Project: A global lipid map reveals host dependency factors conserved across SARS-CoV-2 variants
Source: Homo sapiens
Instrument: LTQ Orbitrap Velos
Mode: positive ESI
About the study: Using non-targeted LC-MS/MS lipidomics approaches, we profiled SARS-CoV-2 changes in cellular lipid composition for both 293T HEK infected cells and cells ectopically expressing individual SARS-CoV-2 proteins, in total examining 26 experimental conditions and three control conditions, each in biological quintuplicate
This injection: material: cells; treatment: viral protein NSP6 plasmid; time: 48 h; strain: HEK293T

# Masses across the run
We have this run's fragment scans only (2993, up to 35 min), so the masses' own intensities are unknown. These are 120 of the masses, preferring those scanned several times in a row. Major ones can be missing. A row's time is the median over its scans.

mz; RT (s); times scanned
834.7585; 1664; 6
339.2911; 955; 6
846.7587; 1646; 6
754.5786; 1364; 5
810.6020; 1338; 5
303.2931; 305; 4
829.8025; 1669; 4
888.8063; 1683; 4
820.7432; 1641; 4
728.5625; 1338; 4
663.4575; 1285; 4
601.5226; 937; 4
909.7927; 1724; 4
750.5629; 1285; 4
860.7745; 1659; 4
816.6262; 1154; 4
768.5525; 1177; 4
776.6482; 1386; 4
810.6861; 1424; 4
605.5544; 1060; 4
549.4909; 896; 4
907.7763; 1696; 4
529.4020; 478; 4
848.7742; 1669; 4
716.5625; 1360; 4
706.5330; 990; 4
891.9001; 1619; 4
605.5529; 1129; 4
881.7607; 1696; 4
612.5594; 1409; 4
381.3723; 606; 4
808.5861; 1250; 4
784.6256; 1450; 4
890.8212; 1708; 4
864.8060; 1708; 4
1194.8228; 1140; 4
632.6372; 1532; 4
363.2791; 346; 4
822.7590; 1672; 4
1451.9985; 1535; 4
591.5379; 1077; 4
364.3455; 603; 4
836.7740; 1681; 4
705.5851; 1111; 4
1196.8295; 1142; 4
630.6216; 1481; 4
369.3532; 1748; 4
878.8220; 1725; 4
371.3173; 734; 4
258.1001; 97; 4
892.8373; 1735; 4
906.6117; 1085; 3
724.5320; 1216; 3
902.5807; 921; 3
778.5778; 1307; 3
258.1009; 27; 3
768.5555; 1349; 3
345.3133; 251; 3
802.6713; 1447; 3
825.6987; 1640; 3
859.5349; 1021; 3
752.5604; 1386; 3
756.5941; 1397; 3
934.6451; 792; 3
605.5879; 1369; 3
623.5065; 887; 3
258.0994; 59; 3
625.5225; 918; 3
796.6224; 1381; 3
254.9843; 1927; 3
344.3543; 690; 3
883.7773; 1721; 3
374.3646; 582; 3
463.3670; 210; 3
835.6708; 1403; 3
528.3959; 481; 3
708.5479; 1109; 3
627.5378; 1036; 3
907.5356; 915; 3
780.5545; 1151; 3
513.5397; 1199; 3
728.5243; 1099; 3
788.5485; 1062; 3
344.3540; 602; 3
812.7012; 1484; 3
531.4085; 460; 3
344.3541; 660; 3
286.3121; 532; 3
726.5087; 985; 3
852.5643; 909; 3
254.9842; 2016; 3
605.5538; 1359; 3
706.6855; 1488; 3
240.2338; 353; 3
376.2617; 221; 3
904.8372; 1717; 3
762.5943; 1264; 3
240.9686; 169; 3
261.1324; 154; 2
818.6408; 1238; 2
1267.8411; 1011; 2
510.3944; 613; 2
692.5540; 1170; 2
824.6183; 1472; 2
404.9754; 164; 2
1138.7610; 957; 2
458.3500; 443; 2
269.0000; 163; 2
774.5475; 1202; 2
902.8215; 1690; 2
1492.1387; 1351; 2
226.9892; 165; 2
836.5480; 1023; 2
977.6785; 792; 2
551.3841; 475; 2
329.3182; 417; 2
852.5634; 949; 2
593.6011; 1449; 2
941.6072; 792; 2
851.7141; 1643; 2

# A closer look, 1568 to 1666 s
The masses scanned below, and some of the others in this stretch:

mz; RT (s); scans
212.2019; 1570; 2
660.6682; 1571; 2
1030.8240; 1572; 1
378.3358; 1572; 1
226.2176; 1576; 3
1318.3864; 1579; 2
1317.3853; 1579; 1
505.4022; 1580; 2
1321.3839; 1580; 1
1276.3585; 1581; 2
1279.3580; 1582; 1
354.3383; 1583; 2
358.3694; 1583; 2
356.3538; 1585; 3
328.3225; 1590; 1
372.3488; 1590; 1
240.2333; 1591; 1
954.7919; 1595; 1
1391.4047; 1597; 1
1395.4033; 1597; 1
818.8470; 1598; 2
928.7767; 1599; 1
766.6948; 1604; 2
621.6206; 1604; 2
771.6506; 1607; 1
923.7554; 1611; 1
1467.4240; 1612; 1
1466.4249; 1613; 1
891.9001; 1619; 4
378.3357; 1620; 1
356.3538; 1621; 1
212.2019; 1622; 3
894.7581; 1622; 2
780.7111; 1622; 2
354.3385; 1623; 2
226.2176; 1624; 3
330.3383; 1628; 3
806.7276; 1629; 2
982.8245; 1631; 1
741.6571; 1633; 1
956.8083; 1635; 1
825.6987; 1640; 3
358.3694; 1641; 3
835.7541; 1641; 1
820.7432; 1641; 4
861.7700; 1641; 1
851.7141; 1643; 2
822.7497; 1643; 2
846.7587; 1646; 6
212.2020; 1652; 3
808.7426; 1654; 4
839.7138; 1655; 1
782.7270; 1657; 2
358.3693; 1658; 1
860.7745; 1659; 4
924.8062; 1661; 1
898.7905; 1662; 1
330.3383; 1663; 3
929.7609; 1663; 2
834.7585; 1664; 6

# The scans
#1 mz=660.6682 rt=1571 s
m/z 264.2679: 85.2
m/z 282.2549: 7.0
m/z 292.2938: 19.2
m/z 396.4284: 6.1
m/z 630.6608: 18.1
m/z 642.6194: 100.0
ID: Best ion formula, uncertain: C44H86NO2+. A better scan would help confirm this. Some main peaks are unassigned, so the spectrum may be mixed.

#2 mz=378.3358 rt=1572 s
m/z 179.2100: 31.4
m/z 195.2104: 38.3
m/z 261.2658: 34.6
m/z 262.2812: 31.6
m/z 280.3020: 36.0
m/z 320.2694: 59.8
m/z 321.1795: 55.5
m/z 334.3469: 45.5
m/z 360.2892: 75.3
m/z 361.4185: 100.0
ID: Best ion formula, uncertain: C22H45NNaO2+. Another ion of the same compound would help confirm this. Some main peaks are unassigned, so the spectrum may be mixed.

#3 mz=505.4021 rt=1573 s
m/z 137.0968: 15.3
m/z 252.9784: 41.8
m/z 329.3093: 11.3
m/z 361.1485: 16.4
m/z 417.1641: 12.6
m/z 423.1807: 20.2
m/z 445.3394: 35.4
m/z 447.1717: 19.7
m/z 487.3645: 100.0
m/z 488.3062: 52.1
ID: Best ion formula, uncertain: C30H53N2O4+. A better scan would help confirm this.

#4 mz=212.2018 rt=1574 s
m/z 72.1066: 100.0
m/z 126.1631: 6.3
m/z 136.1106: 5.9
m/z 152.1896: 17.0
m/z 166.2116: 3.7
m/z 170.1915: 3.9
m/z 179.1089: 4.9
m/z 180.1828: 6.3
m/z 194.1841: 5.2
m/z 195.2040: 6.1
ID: Best ion formula, uncertain: C13H26NO+. Some main peaks are unassigned, so the spectrum may be mixed.

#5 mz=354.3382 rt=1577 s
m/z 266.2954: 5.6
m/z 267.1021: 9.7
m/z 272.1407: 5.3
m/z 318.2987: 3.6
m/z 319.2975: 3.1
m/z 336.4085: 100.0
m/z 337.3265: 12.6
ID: Best ion formula, uncertain: C22H44NO2+. A better scan would help confirm this. Some main peaks are unassigned, so the spectrum may be mixed.

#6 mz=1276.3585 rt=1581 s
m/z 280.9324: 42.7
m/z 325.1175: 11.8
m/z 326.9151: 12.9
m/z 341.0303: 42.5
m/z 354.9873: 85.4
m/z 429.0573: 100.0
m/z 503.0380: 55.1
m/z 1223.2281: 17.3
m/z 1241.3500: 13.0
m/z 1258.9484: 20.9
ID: Likely siloxane background ion. A better scan would help confirm this. (p = 0.93)

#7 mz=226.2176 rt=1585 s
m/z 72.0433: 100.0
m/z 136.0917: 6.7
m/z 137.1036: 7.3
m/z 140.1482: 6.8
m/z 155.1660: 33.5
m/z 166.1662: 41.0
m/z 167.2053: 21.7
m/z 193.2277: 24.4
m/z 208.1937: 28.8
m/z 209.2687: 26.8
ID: Best ion formula, uncertain: C14H28NO+. A better scan would help confirm this. Some main peaks are unassigned, so the spectrum may be mixed.

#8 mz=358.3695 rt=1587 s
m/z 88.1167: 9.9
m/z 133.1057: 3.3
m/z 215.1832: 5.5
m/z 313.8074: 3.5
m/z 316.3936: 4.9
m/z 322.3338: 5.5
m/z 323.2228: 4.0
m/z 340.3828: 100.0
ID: Best ion formula, uncertain: C22H48NO2+.

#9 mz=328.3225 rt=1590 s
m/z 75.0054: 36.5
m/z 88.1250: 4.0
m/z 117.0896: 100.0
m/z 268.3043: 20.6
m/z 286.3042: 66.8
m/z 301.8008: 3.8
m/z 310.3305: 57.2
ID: The ion is C20H42NO2+. A better scan would help confirm this. Some main peaks are unassigned, so the spectrum may be mixed.

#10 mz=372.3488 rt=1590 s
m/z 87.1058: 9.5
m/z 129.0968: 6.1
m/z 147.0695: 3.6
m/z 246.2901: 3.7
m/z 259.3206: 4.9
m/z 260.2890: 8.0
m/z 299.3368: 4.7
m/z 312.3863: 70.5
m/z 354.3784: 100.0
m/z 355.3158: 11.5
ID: Best ion formula, uncertain: C22H46NO3+. Another ion of the same compound would help confirm this. Some main peaks are unassigned, so the spectrum may be mixed.

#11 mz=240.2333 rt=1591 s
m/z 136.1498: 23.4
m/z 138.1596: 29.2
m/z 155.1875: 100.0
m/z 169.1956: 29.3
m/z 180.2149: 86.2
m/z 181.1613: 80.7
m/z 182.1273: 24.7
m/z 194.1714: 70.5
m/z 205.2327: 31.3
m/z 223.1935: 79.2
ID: Best ion formula, uncertain: C15H30NO+. Some main peaks are unassigned, so the spectrum may be mixed.

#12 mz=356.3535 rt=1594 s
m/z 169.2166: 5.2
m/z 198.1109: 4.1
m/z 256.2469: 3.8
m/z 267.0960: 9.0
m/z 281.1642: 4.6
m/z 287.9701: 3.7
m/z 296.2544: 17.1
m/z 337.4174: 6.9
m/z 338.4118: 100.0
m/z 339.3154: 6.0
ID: The ion is C22H46NO2+. A better scan would help confirm this. Some main peaks are unassigned, so the spectrum may be mixed.

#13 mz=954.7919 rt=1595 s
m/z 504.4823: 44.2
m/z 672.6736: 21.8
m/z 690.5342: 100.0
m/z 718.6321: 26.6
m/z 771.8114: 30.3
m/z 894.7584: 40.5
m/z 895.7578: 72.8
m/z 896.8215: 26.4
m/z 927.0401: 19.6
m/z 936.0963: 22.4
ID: Best ion formula, uncertain: C56H109NO8P+. Another ion of the same compound would help confirm this.

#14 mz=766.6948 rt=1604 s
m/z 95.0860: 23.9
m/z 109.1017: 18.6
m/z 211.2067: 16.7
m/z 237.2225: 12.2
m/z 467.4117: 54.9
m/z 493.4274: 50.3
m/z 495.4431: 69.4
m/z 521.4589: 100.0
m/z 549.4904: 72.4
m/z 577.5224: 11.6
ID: [M+NH4]+ of TG 44:1, C47H88O6 (rule-based lipid annotation). Sum composition; the individual chains are not resolved.
Annotated peaks: m/z 95.0860 C7H11+; m/z 109.1017 C8H13+; m/z 211.2067 C14H27O+; m/z 237.2225 C16H29O+; m/z 467.4117 C29H55O4+; m/z 493.4274 C31H57O4+; m/z 495.4431 C31H59O4+; m/z 521.4589 C33H61O4+; m/z 549.4904 C35H65O4+; m/z 577.5224 C37H69O4+

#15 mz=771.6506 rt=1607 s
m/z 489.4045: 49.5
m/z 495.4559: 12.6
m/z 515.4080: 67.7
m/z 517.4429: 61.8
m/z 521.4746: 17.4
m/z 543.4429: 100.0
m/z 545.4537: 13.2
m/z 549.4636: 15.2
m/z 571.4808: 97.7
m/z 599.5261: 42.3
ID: Appears at about the same time as scan 14, and together they fit one molecule, C47H88O6, as [M+NH4]+ there and [M+Na]+ here. The ion is then C47H88NaO6+.

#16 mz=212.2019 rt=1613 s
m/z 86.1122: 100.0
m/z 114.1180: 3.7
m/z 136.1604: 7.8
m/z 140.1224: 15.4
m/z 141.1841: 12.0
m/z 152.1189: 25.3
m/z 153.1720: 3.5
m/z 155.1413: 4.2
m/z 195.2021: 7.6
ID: Best ion formula, uncertain: C13H26NO+. Some main peaks are unassigned, so the spectrum may be mixed.

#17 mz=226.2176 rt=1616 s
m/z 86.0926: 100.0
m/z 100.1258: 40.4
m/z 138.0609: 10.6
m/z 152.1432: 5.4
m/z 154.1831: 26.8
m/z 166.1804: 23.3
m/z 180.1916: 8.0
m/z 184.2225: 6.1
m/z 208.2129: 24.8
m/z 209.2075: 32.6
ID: Best ion formula, uncertain: C14H28NO+. Some main peaks are unassigned, so the spectrum may be mixed.

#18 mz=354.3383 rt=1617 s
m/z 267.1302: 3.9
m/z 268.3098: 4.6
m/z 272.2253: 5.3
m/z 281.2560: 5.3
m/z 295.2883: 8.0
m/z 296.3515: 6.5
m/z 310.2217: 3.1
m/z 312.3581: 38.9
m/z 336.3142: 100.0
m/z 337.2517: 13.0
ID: Best ion formula, uncertain: C22H44NO2+. Some main peaks are unassigned, so the spectrum may be mixed.

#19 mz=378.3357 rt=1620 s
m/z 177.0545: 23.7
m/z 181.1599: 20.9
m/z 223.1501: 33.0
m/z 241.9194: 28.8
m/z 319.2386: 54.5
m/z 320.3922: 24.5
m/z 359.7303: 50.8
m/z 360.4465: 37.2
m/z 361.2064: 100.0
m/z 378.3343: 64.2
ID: Best ion formula, uncertain: C22H45NNaO2+. Another ion of the same compound would help confirm this. Some main peaks are unassigned, so the spectrum may be mixed.

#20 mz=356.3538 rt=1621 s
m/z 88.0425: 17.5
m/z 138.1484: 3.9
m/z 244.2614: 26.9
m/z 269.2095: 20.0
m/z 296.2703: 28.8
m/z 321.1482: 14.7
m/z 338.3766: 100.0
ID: Best ion formula, uncertain: C22H46NO2+. Some main peaks are unassigned, so the spectrum may be mixed.

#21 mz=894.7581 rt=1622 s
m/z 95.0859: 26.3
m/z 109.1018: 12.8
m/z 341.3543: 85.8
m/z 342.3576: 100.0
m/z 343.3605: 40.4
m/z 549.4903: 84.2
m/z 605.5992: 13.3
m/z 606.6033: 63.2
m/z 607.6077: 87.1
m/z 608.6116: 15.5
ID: The ion is C57H100NO6+.

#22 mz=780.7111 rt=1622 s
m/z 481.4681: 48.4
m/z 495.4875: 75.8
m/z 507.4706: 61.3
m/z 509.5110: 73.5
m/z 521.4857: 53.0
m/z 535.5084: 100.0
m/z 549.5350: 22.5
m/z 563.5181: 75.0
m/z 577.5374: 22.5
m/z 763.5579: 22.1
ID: Best ion formula, uncertain: C48H94NO6+.

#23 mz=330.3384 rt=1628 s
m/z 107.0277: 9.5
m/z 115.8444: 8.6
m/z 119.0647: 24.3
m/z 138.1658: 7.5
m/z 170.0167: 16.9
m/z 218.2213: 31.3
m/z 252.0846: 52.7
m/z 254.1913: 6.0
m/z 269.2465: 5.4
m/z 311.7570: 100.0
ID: C20H44NO2+; most likely C20H40O2 as [M+NH4]+. No structure assigned. Some main peaks are unassigned, so the spectrum may be mixed.

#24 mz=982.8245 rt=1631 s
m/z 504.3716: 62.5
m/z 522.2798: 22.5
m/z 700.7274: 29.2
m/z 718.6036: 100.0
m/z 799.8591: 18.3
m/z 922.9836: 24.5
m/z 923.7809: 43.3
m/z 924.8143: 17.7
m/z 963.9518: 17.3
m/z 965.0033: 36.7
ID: Best ion formula, uncertain: C58H113NO8P+. Another ion of the same compound would help confirm this.

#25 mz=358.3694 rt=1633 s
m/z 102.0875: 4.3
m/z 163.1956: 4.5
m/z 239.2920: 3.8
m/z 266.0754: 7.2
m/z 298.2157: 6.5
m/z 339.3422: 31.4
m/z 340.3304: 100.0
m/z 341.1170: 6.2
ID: Best ion formula, uncertain: C22H48NO2+.

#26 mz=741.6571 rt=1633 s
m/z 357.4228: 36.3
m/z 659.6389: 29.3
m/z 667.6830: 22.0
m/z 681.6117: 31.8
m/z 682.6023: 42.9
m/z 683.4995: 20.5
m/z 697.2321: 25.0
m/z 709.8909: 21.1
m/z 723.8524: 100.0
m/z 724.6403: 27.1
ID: Best ion formula, uncertain: C44H89N2O4S+. Another ion of the same compound would help confirm this.

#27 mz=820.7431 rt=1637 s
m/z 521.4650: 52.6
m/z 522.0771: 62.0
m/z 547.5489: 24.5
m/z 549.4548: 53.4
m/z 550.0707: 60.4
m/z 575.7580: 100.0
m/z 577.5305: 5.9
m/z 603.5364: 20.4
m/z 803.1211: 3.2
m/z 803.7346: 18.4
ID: The ion is C51H98NO6+. Some main peaks are unassigned, so the spectrum may be mixed.

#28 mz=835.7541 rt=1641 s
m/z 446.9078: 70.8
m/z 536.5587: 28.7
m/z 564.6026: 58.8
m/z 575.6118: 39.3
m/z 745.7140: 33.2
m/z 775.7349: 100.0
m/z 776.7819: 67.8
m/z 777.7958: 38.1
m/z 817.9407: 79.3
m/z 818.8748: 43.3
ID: Best ion formula, uncertain: C51H99N2O6+. Another ion of the same compound would help confirm this.

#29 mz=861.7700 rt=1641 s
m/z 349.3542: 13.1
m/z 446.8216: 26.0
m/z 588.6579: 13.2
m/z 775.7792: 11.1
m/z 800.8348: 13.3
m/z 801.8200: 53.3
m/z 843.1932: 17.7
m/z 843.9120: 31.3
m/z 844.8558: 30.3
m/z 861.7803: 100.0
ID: The ion is C53H101N2O6+. Another ion of the same compound would help confirm this.

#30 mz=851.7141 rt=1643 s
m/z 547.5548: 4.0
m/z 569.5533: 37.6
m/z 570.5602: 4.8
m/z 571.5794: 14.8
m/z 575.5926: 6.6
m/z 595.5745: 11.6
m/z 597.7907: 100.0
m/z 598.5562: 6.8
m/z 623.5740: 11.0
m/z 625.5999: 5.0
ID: The ion is C53H96NaO6+. A better scan would help confirm this.

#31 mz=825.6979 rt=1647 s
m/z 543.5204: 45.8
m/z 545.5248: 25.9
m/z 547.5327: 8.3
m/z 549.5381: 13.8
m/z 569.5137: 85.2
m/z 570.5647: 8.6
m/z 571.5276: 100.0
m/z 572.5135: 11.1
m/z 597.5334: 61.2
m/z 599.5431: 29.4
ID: The ion is C51H94NaO6+. A better scan would help confirm this.

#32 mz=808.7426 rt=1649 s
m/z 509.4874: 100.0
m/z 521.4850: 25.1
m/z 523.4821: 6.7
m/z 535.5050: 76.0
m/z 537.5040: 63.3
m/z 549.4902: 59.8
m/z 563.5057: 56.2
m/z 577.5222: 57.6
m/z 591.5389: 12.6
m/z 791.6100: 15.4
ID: The ion is C50H98NO6+.

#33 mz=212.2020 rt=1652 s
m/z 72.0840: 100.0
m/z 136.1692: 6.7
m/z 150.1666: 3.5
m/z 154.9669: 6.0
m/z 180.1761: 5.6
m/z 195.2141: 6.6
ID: Best ion formula, uncertain: C13H26NO+. Some main peaks are unassigned, so the spectrum may be mixed.

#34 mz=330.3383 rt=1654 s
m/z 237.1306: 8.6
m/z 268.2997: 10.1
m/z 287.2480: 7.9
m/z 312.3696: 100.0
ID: Best ion formula, uncertain: C20H44NO2+. Some main peaks are unassigned, so the spectrum may be mixed.

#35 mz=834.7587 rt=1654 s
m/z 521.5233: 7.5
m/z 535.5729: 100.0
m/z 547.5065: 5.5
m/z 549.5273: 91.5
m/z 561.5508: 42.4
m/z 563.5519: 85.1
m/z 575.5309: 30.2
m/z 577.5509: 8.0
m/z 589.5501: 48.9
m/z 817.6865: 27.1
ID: Best ion formula, uncertain: C52H100NO6+. (p = 0.81). Likely class: Glycerolipids.
Annotated peaks: m/z 549.5273 C36H69O3+; m/z 575.5309 C37H69NO3+•

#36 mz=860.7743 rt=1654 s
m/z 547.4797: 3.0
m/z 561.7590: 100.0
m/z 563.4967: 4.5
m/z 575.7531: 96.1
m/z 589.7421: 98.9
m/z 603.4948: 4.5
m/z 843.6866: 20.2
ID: Best ion formula, uncertain: C54H102NO6+.

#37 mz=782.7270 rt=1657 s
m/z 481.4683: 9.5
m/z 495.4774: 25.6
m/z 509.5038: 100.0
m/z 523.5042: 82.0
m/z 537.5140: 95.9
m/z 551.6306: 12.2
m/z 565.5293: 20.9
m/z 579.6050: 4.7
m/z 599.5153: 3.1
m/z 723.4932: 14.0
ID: The ion is C48H96NO6+. A better scan would help confirm this.

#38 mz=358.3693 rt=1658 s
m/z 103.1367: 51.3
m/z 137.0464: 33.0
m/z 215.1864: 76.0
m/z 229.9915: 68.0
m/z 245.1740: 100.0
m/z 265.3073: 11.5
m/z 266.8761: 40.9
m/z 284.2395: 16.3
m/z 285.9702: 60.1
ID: Best ion formula, uncertain: C22H48NO2+.

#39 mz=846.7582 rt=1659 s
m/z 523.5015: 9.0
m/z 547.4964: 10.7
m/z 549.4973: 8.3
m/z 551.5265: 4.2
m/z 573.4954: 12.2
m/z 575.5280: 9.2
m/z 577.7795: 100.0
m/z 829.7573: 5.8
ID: The ion is C53H100NO6+. A better scan would help confirm this. Some main peaks are unassigned, so the spectrum may be mixed.

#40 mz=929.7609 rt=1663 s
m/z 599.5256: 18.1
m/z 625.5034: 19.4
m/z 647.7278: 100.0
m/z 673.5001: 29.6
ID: The ion is C59H102NaO6+. A better scan would help confirm this.

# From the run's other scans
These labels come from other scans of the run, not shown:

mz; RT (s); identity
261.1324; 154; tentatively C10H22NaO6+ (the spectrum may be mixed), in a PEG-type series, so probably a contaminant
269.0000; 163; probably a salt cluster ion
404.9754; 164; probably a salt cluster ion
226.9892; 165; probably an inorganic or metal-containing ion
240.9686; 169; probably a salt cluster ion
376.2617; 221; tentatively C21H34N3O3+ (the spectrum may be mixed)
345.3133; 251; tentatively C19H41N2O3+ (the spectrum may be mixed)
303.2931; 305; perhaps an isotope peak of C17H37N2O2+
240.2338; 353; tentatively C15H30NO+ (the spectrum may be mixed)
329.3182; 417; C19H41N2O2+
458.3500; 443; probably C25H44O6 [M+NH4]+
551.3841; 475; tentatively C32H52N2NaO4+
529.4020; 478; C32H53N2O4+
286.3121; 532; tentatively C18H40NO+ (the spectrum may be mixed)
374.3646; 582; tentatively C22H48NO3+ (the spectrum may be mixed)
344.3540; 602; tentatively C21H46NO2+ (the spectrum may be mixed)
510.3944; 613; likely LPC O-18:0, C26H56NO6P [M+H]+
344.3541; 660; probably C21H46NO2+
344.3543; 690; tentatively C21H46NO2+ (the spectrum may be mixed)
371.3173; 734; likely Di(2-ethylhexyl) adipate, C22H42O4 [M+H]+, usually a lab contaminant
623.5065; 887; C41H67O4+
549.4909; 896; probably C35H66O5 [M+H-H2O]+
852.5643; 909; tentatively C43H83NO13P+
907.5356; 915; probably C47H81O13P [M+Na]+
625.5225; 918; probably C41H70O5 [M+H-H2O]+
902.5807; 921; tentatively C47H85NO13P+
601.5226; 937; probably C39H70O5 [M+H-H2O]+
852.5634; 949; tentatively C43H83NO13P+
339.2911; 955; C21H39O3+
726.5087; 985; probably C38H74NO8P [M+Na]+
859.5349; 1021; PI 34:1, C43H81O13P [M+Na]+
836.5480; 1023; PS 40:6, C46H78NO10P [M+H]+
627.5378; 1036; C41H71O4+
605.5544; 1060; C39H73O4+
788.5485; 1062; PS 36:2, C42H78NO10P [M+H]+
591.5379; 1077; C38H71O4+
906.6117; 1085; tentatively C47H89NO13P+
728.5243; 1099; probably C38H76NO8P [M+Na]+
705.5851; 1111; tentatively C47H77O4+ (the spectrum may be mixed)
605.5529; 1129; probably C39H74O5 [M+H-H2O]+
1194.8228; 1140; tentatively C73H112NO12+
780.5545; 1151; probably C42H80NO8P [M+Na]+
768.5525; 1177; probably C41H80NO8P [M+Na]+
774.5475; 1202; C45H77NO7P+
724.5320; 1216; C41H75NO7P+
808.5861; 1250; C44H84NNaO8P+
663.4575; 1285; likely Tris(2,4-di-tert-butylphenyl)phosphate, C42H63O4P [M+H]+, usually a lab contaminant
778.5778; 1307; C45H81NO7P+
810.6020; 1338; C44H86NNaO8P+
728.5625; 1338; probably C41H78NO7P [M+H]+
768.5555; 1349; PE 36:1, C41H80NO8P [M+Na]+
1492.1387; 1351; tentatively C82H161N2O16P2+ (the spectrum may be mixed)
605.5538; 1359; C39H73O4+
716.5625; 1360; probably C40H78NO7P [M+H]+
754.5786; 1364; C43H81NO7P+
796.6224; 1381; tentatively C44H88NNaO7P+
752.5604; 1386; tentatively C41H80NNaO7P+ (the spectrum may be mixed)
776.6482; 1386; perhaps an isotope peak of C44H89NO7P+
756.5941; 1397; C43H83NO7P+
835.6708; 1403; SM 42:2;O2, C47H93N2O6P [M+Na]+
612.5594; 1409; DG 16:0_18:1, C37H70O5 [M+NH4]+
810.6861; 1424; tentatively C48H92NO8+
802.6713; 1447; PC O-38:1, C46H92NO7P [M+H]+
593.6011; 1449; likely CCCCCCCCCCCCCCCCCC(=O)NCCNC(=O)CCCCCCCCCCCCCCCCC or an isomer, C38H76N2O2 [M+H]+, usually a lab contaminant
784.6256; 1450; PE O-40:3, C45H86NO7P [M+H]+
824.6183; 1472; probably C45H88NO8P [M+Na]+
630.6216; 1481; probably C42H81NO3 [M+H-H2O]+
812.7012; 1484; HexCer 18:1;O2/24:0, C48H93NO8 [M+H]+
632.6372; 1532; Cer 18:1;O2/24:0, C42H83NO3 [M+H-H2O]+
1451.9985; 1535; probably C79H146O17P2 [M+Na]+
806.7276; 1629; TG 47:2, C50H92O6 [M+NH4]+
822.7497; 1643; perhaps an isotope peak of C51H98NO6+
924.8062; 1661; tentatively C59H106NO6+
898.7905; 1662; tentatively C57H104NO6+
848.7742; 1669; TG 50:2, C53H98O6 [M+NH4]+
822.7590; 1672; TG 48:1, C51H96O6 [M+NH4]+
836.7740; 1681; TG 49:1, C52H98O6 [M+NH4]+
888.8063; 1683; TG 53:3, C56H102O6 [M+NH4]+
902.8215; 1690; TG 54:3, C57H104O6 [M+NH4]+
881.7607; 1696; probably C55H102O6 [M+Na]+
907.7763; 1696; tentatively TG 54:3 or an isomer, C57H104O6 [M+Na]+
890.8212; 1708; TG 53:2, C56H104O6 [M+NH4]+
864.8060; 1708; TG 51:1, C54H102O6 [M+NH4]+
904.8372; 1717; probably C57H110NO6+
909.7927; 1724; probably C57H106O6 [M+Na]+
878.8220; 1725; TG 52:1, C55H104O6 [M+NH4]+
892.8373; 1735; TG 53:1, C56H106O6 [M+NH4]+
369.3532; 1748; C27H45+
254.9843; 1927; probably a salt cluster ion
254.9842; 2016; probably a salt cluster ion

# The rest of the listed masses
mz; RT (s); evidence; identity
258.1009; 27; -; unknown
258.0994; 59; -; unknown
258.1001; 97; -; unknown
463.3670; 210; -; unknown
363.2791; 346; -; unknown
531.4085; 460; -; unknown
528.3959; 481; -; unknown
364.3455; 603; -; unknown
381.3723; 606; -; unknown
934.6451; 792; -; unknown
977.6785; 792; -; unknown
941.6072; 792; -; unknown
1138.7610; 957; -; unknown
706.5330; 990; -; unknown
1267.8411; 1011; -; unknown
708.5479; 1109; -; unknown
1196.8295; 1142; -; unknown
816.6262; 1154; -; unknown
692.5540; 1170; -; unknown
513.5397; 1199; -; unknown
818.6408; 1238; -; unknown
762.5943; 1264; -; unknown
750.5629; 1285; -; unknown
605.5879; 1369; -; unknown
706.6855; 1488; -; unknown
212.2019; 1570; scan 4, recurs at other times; tentatively C13H26NO+ (the spectrum may be mixed) (perhaps background, or a peak's tail)
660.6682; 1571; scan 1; tentatively C44H86NO2+ (the spectrum may be mixed)
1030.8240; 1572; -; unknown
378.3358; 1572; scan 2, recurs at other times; tentatively C22H45NNaO2+ (the spectrum may be mixed) (perhaps background, or a peak's tail)
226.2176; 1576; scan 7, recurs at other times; tentatively C14H28NO+ (the spectrum may be mixed) (perhaps background, or a peak's tail)
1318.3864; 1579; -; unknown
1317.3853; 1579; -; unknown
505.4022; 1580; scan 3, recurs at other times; tentatively C30H53N2O4+ (perhaps background, or a peak's tail)
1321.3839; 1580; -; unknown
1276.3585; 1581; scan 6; probably a siloxane background ion
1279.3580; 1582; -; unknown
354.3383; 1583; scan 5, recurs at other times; tentatively C22H44NO2+ (the spectrum may be mixed) (perhaps background, or a peak's tail)
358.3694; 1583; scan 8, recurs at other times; tentatively C22H48NO2+ (perhaps background, or a peak's tail)
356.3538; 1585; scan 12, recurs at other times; probably C22H46NO2+ (the spectrum may be mixed) (perhaps background, or a peak's tail)
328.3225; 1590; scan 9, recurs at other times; probably C20H42NO2+ (the spectrum may be mixed) (perhaps background, or a peak's tail)
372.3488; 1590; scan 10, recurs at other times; tentatively C22H46NO3+ (the spectrum may be mixed) (perhaps background, or a peak's tail)
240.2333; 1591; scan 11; tentatively C15H30NO+ (the spectrum may be mixed)
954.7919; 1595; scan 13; tentatively C56H109NO8P+
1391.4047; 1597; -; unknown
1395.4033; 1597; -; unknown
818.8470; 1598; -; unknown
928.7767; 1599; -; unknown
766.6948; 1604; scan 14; TG 44:1, C47H88O6 [M+NH4]+
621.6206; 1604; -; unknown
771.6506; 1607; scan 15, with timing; probably [M+Na]+ of the molecule that gives 766.6948 (TG 44:1)
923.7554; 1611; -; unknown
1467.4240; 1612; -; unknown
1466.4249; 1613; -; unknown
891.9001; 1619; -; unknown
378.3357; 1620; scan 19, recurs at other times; tentatively C22H45NNaO2+ (the spectrum may be mixed) (perhaps background, or a peak's tail)
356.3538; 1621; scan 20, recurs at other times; tentatively C22H46NO2+ (the spectrum may be mixed) (perhaps background, or a peak's tail)
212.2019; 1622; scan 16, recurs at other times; tentatively C13H26NO+ (the spectrum may be mixed) (perhaps background, or a peak's tail)
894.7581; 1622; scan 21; probably C57H100NO6+
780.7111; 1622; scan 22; tentatively C48H94NO6+
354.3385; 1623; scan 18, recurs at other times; tentatively C22H44NO2+ (the spectrum may be mixed) (perhaps background, or a peak's tail)
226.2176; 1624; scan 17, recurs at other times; tentatively C14H28NO+ (the spectrum may be mixed) (perhaps background, or a peak's tail)
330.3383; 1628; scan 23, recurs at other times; probably C20H40O2 [M+NH4]+ (the spectrum may be mixed) (perhaps background, or a peak's tail)
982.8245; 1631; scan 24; tentatively C58H113NO8P+
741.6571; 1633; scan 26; tentatively C44H89N2O4S+
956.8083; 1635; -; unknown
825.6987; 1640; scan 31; probably C51H94NaO6+
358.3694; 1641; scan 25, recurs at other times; tentatively C22H48NO2+ (perhaps background, or a peak's tail)
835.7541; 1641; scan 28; tentatively C51H99N2O6+
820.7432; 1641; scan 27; probably C51H98NO6+ (the spectrum may be mixed)
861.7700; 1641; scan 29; probably C53H101N2O6+
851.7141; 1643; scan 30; probably C53H96NaO6+
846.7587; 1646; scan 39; probably C53H100NO6+ (the spectrum may be mixed)
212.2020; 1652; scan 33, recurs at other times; tentatively C13H26NO+ (the spectrum may be mixed) (perhaps background, or a peak's tail)
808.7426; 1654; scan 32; probably C50H98NO6+
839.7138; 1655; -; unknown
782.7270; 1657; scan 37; probably C48H96NO6+
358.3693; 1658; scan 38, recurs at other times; tentatively C22H48NO2+ (perhaps background, or a peak's tail)
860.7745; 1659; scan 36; tentatively C54H102NO6+
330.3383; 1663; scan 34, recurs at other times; tentatively C20H44NO2+ (the spectrum may be mixed) (perhaps background, or a peak's tail)
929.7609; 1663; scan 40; probably C59H102NaO6+
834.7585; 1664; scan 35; tentatively C52H100NO6+
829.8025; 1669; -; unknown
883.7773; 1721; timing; probably [M+Na]+ of the molecule that gives 878.8220 (TG 52:1)

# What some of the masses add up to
- At 1604 s, 2 masses probably come from one molecule, TG 44:1 (C47H88O6): 766.6948 [M+NH4]+ and 771.6506 [M+Na]+.
- At 1725 s, 2 masses probably come from one molecule, TG 52:1 (C55H104O6): 878.8220 [M+NH4]+ and 883.7773 [M+Na]+.